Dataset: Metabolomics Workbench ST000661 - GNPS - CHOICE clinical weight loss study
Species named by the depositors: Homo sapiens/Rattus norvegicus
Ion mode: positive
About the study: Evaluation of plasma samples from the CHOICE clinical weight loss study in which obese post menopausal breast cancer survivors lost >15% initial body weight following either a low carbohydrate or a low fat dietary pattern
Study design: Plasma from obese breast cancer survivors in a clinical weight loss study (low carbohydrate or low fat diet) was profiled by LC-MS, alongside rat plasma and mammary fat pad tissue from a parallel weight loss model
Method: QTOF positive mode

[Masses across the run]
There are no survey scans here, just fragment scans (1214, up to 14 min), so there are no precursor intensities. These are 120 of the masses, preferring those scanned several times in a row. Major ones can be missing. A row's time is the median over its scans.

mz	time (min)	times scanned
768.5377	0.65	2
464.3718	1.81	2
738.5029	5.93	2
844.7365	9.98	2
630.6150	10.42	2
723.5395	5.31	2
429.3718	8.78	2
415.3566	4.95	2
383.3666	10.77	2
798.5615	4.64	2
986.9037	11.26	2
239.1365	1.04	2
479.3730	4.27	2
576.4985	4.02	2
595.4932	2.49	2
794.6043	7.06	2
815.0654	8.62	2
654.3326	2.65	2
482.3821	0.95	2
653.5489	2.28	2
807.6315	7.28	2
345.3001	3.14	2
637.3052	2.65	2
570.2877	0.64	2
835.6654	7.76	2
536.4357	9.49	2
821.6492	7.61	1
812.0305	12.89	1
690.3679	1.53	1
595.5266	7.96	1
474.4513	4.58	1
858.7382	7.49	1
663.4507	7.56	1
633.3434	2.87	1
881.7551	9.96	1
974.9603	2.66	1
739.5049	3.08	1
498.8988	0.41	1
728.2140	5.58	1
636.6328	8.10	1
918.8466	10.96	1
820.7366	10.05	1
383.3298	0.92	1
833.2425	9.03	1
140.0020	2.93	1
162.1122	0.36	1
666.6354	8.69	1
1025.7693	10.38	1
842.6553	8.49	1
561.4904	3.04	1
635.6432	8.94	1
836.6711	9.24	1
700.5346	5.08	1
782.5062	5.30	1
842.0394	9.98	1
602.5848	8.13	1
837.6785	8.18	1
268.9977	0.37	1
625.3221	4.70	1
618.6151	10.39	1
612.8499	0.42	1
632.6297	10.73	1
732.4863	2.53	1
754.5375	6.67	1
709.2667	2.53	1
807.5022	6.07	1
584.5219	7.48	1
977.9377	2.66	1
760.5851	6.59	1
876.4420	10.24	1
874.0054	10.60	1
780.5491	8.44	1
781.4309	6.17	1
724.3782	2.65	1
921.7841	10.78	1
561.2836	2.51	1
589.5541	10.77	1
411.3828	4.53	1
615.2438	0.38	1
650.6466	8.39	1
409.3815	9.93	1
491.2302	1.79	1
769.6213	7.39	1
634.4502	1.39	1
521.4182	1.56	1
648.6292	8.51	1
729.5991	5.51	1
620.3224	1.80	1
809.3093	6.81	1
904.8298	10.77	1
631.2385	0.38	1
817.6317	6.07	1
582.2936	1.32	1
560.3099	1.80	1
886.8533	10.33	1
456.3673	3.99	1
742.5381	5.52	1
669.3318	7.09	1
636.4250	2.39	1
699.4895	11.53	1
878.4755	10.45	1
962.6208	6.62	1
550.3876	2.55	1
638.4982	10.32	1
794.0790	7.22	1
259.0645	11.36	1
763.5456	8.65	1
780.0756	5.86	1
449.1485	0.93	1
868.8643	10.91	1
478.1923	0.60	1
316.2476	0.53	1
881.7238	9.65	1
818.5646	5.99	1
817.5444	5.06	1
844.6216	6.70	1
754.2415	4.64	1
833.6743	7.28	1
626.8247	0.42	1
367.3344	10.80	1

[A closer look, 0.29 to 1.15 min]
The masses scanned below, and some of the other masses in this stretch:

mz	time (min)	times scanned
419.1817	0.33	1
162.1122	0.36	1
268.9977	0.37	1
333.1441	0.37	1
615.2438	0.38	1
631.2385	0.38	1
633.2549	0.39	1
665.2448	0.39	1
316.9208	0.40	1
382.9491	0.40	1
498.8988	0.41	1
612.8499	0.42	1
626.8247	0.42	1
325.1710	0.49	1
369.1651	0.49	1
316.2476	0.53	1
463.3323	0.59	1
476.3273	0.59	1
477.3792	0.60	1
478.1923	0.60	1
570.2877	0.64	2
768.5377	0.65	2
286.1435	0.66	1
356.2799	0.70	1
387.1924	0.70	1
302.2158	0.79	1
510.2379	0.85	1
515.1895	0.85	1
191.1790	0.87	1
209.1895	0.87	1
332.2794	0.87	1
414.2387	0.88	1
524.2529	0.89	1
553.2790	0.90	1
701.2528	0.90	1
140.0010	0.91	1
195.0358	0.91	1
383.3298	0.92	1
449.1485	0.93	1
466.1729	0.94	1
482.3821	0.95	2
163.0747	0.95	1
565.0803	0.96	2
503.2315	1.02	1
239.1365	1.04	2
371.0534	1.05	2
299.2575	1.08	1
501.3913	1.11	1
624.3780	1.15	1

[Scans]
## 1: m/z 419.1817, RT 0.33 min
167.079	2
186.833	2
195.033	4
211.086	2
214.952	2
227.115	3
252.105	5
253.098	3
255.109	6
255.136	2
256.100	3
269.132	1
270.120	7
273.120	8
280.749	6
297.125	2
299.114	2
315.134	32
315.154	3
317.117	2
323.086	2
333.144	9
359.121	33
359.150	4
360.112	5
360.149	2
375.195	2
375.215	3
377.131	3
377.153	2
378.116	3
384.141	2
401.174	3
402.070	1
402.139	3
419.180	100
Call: Best formula C22H27FN2O3S as [M+H]+; not identified further.
Peak assignments: 211.086 = C13H11N2O+ | 256.100 = C12H18NO3S+ | 297.125 = C17H17N2O3+ | 315.134 = C18H20FN2S+ | 323.086 = C15H16FN2O3S+ | 359.121 = C19H20FN2O2S+ | 359.150 = C21H24FO2S+ | 377.131 = C19H22FN2O3S+ | 419.180 = C22H28FN2O3S+ (precursor)

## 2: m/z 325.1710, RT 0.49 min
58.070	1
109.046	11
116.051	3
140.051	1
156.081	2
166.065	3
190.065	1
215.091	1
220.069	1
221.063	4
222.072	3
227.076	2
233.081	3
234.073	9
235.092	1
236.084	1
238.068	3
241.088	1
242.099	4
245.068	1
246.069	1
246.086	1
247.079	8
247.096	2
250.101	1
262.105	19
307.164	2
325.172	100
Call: C20H21FN2O, seen as [M+H]+. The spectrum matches Citalopram, CN(C)CCCC1(c2ccc(F)cc2)OCc2cc(C#N)ccc21 (MSI level 2). Belongs to Benzenoids / Benzene and substituted derivatives.
Peak assignments: 109.046 = C7H6F+ fluorobenzyl | 221.063 = C15H8FN+• | 222.072 = C15H9FN+ | 227.076 = C14H10FNO+• | 235.092 = C17H12F+ | 238.068 = C15H9FNO+ (piece *C1(c2ccc(F)cc2)OCc2cc(C#N)ccc21) | 242.099 = C15H13FNO+ | 247.079 = C17H10FN+• | 250.101 = C17H13FN+ | 262.105 = C18H13FN+ | 325.172 = C20H22FN2O+ (precursor)

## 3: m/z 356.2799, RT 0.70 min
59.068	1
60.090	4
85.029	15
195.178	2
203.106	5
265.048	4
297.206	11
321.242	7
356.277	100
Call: Best ion formula, uncertain: C20H38NO4+. Likely class: Fatty Acyls.
Peak assignments: 85.029 = C4H5O2+ | 297.206 = C17H29O4+ | 321.242 = C20H33O3+ | 356.277 = C20H38NO4+ (precursor)

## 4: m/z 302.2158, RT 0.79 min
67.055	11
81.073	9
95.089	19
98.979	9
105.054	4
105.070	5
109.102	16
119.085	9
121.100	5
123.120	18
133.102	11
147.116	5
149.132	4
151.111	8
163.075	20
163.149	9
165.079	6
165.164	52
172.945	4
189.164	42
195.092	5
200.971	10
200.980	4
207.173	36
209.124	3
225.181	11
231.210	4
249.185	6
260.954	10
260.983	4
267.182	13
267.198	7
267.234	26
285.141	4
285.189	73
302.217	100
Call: Ion formula C16H32NO2S+; adduct and structure open.
Peak assignments: 67.055 = C5H7+ | 105.070 = C8H9+ | 109.102 = C8H13+ | 119.085 = C9H11+ | 133.102 = C10H13+ | 149.132 = C11H17+ | 163.149 = C12H19+ | 165.164 = C12H21+ | 189.164 = C14H21+ | 285.189 = C16H29O2S+ | 302.217 = C16H32NO2S+ (precursor)

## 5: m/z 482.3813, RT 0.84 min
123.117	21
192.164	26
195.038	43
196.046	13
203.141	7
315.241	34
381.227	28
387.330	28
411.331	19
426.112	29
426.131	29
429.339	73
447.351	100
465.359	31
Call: Best ion formula, uncertain: C28H52NO5+. A better scan would help confirm this.
Peak assignments: 123.117 = C9H15+ | 387.330 = C26H43O2+ | 429.339 = C28H45O3+ | 447.351 = C28H47O4+ | 465.359 = C28H49O5+

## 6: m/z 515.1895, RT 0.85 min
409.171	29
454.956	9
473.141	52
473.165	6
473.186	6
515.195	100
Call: Best ion formula, uncertain: C22H38NaO8P2+. Another ion of the same compound would help confirm this.

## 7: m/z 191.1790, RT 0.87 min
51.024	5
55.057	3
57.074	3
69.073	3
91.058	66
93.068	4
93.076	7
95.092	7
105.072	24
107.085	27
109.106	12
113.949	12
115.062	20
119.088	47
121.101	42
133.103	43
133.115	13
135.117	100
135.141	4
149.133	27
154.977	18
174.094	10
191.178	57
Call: Mass differences fit C3H6 to 149.133, C4H8 to 135.117. Low-mass fragments fit 149.133 C11H17+, 135.117 C10H15+, 121.101 C9H13+, 51.024 C4H3+. No formula scored well. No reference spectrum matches.

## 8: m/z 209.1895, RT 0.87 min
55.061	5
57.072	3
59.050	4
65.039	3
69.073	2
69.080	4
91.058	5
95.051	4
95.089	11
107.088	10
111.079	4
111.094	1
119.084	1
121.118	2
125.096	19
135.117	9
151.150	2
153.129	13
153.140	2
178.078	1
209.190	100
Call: Likely formula C14H24O ([M+H]+, ion C14H25O+).
Peak assignments: 59.050 = C3H7O+ | 65.039 = C5H5+ | 125.096 = C8H13O+ | 135.117 = C10H15+ | 151.150 = C11H19+ | 153.129 = C10H17O+ | 209.190 = C14H25O+ (precursor)
Possible structures for C14H26O2 [M+H-H2O]+ (probability): 2,4,7,9-Tetramethyl-5-decyne-4,7-diol, CC(C)CC(C)(O)C#CC(C)(O)CC(C)C 0.11 | something else 0.89

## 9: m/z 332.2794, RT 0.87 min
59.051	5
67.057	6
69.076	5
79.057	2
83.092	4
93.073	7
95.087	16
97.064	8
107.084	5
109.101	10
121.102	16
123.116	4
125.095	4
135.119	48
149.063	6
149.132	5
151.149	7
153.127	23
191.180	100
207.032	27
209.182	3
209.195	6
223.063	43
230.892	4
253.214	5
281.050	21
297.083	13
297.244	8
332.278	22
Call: Low-mass fragments fit 121.102 C9H13+, 95.087 C7H11+. No formula scored well. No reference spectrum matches.

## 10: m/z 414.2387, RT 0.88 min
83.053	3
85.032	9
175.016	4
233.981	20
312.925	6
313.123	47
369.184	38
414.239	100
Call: Best ion formula, uncertain: C21H33N3NaO4+. Another ion of the same compound would help confirm this.

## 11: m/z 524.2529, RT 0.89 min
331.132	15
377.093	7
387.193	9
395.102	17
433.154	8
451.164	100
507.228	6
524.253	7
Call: No formula scored well. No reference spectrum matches.

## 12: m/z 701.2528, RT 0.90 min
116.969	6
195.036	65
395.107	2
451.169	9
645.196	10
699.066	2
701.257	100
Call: Mass differences fit C4H8 to 645.196. Tentative formulas, best first: C42H36F3N4OS+, score 0.35. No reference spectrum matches.

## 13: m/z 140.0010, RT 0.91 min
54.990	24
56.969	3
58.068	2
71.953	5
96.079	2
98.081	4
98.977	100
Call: Reads as inorganic or metal-containing ion.

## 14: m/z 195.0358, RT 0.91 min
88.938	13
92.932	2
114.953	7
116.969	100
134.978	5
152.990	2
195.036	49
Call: Reads as inorganic or metal-containing ion.

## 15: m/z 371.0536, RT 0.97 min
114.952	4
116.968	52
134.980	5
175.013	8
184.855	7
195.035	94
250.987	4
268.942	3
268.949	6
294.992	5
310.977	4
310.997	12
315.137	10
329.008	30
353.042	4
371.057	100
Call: Reads as metal adduct ion.

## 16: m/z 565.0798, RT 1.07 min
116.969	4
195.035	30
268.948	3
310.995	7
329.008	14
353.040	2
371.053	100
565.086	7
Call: Tentative formulas, best first: C16H27N2O16P2+, score 0.12. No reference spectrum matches.

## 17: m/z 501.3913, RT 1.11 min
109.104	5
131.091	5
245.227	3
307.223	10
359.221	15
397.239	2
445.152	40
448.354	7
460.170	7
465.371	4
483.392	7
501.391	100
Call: Best ion formula, uncertain: C32H53O4+. A better scan would help confirm this.

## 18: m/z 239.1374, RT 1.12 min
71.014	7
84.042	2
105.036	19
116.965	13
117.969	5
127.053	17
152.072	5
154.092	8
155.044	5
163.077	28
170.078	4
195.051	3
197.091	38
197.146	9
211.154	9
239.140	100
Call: Mass differences fit C3H6 to 197.091. Low-mass fragments fit 71.014 C3H3O2+. No formula scored well. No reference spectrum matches.

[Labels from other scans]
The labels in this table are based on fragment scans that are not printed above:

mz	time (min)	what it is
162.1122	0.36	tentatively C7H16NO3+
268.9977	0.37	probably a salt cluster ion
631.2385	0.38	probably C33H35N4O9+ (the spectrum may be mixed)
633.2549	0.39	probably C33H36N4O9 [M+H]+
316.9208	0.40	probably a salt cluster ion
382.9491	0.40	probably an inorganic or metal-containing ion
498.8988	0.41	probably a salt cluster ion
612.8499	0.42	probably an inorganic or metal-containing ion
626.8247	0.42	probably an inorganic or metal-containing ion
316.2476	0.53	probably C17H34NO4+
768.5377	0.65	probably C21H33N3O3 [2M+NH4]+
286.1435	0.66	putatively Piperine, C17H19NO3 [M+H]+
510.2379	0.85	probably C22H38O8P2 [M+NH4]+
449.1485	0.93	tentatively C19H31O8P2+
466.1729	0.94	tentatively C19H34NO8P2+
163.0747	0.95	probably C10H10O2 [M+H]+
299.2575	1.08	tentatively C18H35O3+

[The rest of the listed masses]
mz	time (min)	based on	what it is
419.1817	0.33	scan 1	probably C22H27FN2O3S [M+H]+
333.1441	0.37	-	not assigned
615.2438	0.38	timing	probably [M+H-H2O]+ of the molecule that gives 633.2549 (C33H36N4O9)
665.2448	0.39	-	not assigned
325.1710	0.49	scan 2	putatively Citalopram, C20H21FN2O [M+H]+
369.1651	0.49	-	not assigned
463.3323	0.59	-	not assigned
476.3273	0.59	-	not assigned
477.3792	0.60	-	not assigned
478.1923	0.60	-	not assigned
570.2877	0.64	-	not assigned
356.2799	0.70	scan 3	tentatively C20H38NO4+
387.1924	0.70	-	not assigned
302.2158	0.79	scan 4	C16H32NO2S+
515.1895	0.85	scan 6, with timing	probably [M+Na]+ of the molecule that gives 510.2379 (C22H38O8P2)
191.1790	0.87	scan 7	not assigned
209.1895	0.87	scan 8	probably C14H24O [M+H]+
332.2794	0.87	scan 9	not assigned
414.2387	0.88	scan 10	tentatively C21H33N3NaO4+
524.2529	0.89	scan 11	not assigned
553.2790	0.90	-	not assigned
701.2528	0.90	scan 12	not assigned
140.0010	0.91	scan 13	probably an inorganic or metal-containing ion
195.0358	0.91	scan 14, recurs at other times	probably an inorganic or metal-containing ion (perhaps background, or a peak's tail)
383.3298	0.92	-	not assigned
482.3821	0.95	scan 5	tentatively C28H52NO5+
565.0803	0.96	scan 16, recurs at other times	not assigned (perhaps background, or a peak's tail)
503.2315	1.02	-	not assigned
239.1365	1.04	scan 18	not assigned
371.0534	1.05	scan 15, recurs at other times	probably a metal adduct ion (perhaps background, or a peak's tail)
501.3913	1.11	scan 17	tentatively C32H53O4+
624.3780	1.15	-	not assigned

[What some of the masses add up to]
- At 0.39 min, 2 masses probably come from one molecule, C33H36N4O9: 633.2549 [M+H]+ and 615.2438 [M+H-H2O]+.
- At 0.85 min, 2 masses probably come from one molecule, C22H38O8P2: 510.2379 [M+NH4]+ and 515.1895 [M+Na]+.